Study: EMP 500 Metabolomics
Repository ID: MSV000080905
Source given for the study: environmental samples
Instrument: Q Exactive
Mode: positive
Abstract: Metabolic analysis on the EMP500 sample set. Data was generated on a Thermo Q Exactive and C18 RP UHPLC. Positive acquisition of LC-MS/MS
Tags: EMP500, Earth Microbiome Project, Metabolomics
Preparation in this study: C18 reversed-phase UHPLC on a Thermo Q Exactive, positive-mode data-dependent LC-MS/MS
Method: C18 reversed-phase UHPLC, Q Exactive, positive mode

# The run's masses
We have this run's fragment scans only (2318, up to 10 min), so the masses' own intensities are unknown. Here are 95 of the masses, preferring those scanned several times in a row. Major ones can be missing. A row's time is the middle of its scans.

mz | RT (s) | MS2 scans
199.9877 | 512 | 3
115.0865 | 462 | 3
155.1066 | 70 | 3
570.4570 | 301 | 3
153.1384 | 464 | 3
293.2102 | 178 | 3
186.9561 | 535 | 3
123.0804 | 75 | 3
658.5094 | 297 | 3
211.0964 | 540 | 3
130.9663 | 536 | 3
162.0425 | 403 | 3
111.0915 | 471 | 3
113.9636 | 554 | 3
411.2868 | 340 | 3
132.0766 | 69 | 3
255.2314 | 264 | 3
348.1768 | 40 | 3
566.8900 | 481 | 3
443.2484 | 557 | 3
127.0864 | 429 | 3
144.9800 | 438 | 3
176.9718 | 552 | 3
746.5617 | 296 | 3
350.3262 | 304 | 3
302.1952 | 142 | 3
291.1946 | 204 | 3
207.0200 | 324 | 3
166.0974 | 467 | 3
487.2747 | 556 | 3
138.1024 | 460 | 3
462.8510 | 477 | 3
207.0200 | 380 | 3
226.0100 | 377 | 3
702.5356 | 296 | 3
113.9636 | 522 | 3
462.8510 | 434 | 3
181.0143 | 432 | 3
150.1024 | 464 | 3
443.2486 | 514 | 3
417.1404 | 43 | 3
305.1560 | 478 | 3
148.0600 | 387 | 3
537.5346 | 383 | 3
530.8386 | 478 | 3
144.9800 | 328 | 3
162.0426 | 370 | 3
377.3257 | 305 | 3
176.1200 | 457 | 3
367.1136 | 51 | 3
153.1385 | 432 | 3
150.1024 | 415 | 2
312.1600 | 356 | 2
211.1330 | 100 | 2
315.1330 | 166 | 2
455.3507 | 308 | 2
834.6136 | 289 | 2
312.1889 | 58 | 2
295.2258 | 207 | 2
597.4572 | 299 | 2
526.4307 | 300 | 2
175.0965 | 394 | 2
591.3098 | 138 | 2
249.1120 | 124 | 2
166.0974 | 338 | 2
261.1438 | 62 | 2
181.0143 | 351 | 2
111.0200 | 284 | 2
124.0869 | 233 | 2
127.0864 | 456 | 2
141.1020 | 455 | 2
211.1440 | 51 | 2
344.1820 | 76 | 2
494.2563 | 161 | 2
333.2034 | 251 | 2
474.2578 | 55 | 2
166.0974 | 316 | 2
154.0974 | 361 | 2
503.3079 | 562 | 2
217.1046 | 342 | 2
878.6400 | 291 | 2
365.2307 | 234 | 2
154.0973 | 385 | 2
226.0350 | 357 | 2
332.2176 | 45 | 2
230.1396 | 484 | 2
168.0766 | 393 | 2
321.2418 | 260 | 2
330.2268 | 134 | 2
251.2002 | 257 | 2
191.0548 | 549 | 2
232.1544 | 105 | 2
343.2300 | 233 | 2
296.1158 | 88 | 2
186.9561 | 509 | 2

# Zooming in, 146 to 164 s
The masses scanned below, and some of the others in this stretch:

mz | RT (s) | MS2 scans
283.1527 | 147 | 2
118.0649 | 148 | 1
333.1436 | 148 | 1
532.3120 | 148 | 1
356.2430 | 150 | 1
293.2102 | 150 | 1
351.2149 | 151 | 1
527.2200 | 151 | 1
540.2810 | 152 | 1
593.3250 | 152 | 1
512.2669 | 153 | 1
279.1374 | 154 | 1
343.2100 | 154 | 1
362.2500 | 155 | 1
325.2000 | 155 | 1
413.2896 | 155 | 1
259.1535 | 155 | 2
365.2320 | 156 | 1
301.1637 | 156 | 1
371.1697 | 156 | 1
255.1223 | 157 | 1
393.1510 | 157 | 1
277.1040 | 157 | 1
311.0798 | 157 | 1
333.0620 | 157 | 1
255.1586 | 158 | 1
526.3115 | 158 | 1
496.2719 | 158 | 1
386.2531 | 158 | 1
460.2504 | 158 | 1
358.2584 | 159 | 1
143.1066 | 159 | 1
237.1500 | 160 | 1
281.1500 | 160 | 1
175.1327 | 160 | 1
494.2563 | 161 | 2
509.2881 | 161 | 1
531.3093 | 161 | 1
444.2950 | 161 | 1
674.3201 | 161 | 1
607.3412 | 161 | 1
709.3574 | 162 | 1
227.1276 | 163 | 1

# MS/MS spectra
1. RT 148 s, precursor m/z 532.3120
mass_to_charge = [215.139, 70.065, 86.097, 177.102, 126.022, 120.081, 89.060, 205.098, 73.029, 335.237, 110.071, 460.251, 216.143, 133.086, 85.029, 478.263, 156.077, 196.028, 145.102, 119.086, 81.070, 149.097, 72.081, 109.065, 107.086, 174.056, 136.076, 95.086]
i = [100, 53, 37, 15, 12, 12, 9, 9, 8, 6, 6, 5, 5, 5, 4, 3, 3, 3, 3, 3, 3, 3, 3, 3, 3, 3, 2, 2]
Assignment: Peaks explained: 215.139 C10H19N2O3+, 177.102 C10H13N2O+, 86.097 C5H12N+, 70.065 C4H8N+. Best ion formula, uncertain: C27H42N5O6+. (p = 0.57)

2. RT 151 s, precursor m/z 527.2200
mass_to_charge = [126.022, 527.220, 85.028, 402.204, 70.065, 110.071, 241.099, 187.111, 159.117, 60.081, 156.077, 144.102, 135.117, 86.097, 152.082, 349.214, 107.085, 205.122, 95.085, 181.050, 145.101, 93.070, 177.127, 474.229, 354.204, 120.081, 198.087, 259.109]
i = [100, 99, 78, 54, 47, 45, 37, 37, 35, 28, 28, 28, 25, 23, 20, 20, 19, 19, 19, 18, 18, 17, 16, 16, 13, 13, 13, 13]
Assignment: Small ions: 159.117 C12H15+, 135.117 C10H15+, 85.028 C4H5O2+, 70.065 C4H8N+, 60.081 C3H10N+. Possible markers: 85.028 (the acylcarnitine marker), 70.065 (proline immonium).

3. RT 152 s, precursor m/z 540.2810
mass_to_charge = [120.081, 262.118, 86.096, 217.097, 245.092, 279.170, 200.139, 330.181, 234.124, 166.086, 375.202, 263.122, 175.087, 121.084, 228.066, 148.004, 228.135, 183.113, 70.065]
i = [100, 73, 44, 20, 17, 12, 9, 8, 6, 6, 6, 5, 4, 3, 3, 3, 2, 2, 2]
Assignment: Small ions: 120.081 C8H10N+, 86.096 C5H12N+. Possible markers: 120.081 (phenylalanine immonium), 86.096 (leucine or isoleucine immonium).

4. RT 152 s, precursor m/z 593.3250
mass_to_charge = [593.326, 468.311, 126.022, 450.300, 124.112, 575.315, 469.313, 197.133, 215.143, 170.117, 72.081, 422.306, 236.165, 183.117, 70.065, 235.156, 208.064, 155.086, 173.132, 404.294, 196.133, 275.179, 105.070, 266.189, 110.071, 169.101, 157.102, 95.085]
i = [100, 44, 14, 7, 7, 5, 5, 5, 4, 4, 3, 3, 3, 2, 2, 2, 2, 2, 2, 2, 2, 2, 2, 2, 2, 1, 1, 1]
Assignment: Mass differences fit H2O to 575.315. Small ions: 124.112 C8H14N+, 72.081 C4H10N+, 70.065 C4H8N+. Formula candidates: C31H49N2O7S+ 0.30.

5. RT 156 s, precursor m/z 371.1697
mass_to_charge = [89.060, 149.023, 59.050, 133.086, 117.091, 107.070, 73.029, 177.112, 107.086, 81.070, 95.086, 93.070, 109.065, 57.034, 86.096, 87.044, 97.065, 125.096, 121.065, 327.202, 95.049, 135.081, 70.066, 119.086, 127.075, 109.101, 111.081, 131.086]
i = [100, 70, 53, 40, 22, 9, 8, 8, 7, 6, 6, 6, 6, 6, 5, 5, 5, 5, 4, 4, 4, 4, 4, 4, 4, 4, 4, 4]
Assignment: Formula candidates: C18H27O8+ 0.82. If right, neutral C18H26O8, [M+H]+. Assuming C18H27O8+: fragment formulas: 149.023 C8H5O3+, 133.086 C6H13O3+, 117.091 C6H13O2+, 107.070 C4H11O3+, 89.060 C4H9O2+, 59.050 C3H7O+.

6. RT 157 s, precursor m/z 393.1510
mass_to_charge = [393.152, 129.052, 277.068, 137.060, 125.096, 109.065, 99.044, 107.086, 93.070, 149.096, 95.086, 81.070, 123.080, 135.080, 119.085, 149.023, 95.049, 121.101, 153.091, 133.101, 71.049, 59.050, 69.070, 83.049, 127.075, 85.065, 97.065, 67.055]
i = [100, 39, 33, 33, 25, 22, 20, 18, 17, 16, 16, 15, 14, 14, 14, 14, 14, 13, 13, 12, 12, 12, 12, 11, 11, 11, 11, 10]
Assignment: Small ions: 125.096 C8H13O+, 107.086 C8H11+, 95.086 C7H11+, 93.070 C7H9+, 81.070 C6H9+.

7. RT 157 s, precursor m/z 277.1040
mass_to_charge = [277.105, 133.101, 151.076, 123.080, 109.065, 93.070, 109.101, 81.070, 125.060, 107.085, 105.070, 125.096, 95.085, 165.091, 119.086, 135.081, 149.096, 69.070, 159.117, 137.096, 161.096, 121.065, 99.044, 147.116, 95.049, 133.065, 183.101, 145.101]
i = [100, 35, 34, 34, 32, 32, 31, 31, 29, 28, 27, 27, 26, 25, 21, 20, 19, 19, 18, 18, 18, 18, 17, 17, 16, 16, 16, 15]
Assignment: [M+K]+ of C10H22O6; best candidate, uncertain: pentaethylene glycol, OCCOCCOCCOCCOCCO. This ion alone may not settle the call. (p = 0.56)

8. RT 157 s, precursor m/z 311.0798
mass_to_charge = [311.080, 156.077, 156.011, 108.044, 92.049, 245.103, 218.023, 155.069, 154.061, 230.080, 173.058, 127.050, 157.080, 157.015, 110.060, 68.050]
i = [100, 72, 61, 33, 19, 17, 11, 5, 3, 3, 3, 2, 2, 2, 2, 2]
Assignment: Fragment formulas: 156.077 C6H10N3O2+, 156.011 C6H6NO2S+. Neutral formula C12H14N4O4S ([M+H]+); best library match Sulfadimethoxine, SMILES COc1cc(NS(=O)(=O)c2ccc(N)cc2)nc(OC)n1. Ambiguous: Sulfadoxine (COc1ncnc(NS(=O)(=O)c2ccc(N)cc2)c1OC) fits too. Belongs to Benzenoids > Benzene and substituted derivatives.

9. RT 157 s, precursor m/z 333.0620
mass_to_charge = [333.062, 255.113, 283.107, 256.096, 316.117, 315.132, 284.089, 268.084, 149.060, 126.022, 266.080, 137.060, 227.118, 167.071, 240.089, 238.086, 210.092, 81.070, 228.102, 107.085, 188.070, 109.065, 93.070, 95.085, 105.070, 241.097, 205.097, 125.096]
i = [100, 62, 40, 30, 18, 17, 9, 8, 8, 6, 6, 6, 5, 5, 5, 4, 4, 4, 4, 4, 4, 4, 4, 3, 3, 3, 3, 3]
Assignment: Elutes with scan 8, and together they fit one molecule, C12H14N4O4S, as [M+H]+ there and [M+Na]+ here. The ion is then C12H14N4NaO4S+.

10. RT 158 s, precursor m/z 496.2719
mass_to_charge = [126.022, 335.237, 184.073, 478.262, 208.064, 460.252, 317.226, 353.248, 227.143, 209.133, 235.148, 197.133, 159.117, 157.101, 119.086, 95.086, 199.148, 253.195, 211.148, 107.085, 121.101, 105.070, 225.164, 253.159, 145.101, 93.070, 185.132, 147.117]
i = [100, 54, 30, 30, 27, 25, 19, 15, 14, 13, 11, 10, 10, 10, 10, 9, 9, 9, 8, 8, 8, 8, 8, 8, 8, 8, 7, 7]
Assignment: Mass differences fit H2O to 478.262, 2 H2O to 460.252. Composition C26H42NO6S+; not identified further. (p = 0.91) Likely class: Steroids and steroid derivatives. A better scan would help confirm this.

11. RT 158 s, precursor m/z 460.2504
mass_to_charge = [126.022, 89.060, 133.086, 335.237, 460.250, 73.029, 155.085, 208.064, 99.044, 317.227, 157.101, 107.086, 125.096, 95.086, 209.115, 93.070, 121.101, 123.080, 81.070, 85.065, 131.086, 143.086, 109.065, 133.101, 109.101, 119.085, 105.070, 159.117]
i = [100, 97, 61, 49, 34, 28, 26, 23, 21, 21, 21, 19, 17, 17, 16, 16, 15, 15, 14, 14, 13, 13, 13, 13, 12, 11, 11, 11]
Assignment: Small ions: 157.101 C12H13+, 155.085 C12H11+, 107.086 C8H11+, 89.060 C4H9O2+, 73.029 C3H5O2+. Possible markers: 89.060 (polyethylene glycol unit).

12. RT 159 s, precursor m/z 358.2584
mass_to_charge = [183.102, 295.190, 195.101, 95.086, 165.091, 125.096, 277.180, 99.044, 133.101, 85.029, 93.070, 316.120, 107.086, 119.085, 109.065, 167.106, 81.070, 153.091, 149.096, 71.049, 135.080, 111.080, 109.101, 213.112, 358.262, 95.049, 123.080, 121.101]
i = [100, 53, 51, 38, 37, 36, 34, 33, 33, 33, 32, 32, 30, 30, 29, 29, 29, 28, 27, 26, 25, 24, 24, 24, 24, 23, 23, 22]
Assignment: Fragment formulas: 295.190 C17H27O4+, 195.101 C11H15O3+, 183.102 C10H15O3+, 95.086 C7H11+. Ion C19H36NO5+, likely [M+NH4]+ of C19H32O5; structure open. (p = 0.79)

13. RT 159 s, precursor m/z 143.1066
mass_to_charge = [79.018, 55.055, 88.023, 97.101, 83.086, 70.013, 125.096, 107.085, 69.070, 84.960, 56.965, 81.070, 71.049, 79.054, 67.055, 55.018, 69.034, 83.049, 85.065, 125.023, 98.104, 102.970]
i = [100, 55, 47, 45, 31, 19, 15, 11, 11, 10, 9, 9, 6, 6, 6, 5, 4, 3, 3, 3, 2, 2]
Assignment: Mass differences fit H2O to 125.096, 2 H2O to 107.085, CH2O2 to 97.101, C2H4O2 to 83.086. Assigned product ions: 97.101 C7H13+, 83.086 C6H11+, 55.055 C4H7+. Ion C8H15O2+, likely [M+H]+ of C8H14O2; structure open. (p = 0.85)

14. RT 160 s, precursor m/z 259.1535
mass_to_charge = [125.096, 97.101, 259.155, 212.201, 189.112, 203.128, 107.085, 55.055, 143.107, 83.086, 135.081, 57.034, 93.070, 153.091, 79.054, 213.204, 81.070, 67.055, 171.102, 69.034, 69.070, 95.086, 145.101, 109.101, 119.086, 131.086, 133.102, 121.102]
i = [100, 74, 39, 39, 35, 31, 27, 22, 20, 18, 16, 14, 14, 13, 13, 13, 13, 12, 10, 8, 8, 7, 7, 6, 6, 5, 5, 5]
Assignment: Mass differences fit C6H10O5 to 97.101. Fragment formulas: 203.128 C10H19O4+, 189.112 C9H17O4+, 125.096 C8H13O+, 107.085 C8H11+, 97.101 C7H13+, 55.055 C4H7+. Ion C13H23O5+, likely [M+H]+ of C13H22O5; structure open. (p = 0.85).
Candidates for C13H22O5 [M+H]+, with the chance of each:
- COC(=O)CCCCCCCC(=O)OCC1CO1 (in silico) (0.05)
- 9-[(3-methyloxiran-2-yl)methoxy]-9-oxononanoic acid, CC1OC1COC(=O)CCCCCCCC(=O)O (0.04)
- 10-(oxiran-2-ylmethoxy)-10-oxodecanoic acid, O=C(O)CCCCCCCCC(=O)OCC1CO1 (0.03)
- none of these (0.88)

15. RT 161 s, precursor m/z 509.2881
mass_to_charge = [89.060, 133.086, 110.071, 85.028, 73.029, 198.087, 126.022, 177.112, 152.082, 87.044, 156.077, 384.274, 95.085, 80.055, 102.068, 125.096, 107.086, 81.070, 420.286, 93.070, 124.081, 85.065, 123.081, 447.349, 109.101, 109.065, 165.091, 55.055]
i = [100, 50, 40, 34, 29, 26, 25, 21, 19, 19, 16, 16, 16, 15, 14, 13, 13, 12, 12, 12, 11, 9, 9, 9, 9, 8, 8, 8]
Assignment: Small ions: 95.085 C7H11+, 89.060 C4H9O2+, 87.044 C4H7O2+, 85.028 C4H5O2+, 73.029 C3H5O2+. Possible markers: 89.060 (polyethylene glycol unit).

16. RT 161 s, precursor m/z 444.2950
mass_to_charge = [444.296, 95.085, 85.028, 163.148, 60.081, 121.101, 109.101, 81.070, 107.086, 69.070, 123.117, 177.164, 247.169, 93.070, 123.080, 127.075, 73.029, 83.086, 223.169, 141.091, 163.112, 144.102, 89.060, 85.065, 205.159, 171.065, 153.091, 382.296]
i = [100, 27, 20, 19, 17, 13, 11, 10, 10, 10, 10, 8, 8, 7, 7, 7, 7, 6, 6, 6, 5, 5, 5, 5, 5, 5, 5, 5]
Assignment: Assigned product ions: 163.148 C12H19+, 121.101 C9H13+, 109.101 C8H13+, 95.085 C7H11+, 85.028 C4H5O2+, 60.081 C3H10N+. Ion C23H42NO7+, likely [M+H]+ of C23H41NO7; structure open. (p = 0.83)

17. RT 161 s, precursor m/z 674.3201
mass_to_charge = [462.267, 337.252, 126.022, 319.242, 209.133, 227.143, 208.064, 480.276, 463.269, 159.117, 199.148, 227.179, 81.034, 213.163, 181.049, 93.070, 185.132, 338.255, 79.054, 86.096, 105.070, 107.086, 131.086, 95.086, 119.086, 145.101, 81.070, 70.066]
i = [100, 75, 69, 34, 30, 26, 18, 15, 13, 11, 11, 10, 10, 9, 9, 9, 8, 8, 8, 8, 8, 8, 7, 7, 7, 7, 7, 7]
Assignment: Fragment formulas: 337.252 C24H33O+, 319.242 C24H31+, 227.143 C16H19O+, 209.133 C16H17+, 208.064 C7H14NO4S+, 126.022 C2H8NO3S+. Ion C32H52NO12S+, likely [M+H]+ of C32H51NO12S; structure open. (p = 0.76) Likely class: Steroids and steroid derivatives.

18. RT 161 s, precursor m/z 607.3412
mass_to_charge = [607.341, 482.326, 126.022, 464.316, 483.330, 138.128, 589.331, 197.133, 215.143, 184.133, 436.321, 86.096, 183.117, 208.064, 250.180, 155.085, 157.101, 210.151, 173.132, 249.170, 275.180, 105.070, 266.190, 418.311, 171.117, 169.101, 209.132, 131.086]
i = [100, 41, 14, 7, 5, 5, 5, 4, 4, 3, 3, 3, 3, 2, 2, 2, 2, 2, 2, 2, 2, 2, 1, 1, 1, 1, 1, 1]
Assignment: Mass differences fit H2O to 589.331. Small ions: 138.128 C9H16N+, 86.096 C5H12N+. Formula candidates: C32H51N2O7S+ 0.26.

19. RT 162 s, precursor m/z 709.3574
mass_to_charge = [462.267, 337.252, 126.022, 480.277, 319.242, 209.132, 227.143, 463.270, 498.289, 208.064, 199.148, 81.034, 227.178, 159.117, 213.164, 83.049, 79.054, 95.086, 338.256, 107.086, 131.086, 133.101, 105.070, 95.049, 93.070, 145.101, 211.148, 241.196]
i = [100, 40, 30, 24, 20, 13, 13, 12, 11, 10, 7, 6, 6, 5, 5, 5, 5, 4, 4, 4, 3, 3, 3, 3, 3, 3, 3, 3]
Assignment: Fragments: 462.267 C22H40NO9+, 126.022 C2H8NO3S+. Best ion formula, uncertain: C32H57N2O13S+. (p = 0.67)

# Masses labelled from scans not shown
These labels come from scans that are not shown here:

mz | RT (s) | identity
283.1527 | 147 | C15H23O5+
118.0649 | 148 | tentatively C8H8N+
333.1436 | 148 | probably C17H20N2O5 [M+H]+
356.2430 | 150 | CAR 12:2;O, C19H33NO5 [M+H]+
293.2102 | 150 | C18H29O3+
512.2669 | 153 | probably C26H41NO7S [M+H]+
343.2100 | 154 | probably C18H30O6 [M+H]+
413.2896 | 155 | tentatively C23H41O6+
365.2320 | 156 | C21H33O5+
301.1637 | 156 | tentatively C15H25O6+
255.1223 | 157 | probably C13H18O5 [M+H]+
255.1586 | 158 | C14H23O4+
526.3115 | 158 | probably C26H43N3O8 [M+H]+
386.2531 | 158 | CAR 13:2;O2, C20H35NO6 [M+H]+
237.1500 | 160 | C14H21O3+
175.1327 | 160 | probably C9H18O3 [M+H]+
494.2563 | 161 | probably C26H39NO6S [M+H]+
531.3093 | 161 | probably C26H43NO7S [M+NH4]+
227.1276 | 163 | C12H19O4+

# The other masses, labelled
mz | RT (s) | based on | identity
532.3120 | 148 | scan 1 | tentatively C27H42N5O6+
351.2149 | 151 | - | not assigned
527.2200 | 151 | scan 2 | not assigned
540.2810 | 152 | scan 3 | not assigned
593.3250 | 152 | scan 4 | not assigned
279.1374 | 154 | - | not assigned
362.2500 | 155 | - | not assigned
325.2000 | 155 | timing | probably [M+H-H2O]+ of the molecule that gives 343.2100 (C18H30O6)
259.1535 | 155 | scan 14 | probably C13H22O5 [M+H]+
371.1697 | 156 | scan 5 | not assigned
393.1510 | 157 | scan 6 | not assigned
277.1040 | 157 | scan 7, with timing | tentatively pentaethylene glycol, C10H22O6 [M+K]+, usually a lab contaminant, though it may just be [M+Na]+ of the molecule that gives 255.1223 (C13H18O5)
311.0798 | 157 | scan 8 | putatively Sulfadimethoxine or an isomer, C12H14N4O4S [M+H]+, often an added standard
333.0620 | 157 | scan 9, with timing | probably [M+Na]+ of the molecule that gives 311.0798 (putatively Sulfadimethoxine or an isomer), often an added standard
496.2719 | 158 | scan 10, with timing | probably [M+H-H2O]+ of the molecule that gives 531.3093 (C26H43NO7S)
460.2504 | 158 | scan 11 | not assigned
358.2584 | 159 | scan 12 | probably C19H32O5 [M+NH4]+
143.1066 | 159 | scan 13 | probably C8H14O2 [M+H]+
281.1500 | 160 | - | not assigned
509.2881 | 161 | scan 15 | not assigned
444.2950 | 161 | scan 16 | probably C23H41NO7 [M+H]+
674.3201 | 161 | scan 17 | probably C32H51NO12S [M+H]+
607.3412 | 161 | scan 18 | not assigned
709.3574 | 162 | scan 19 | tentatively C32H57N2O13S+

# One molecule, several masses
- At 154 s, 2 masses probably come from one molecule, C18H30O6: 343.2100 [M+H]+ and 325.2000 [M+H-H2O]+.
- At 157 s, 2 masses probably come from one molecule, putatively Sulfadimethoxine or an isomer (C12H14N4O4S), often an added standard: 311.0798 [M+H]+ and 333.0620 [M+Na]+.
- At 161 s, 2 masses probably come from one molecule, C26H43NO7S: 531.3093 [M+NH4]+ and 496.2719 [M+H-H2O]+.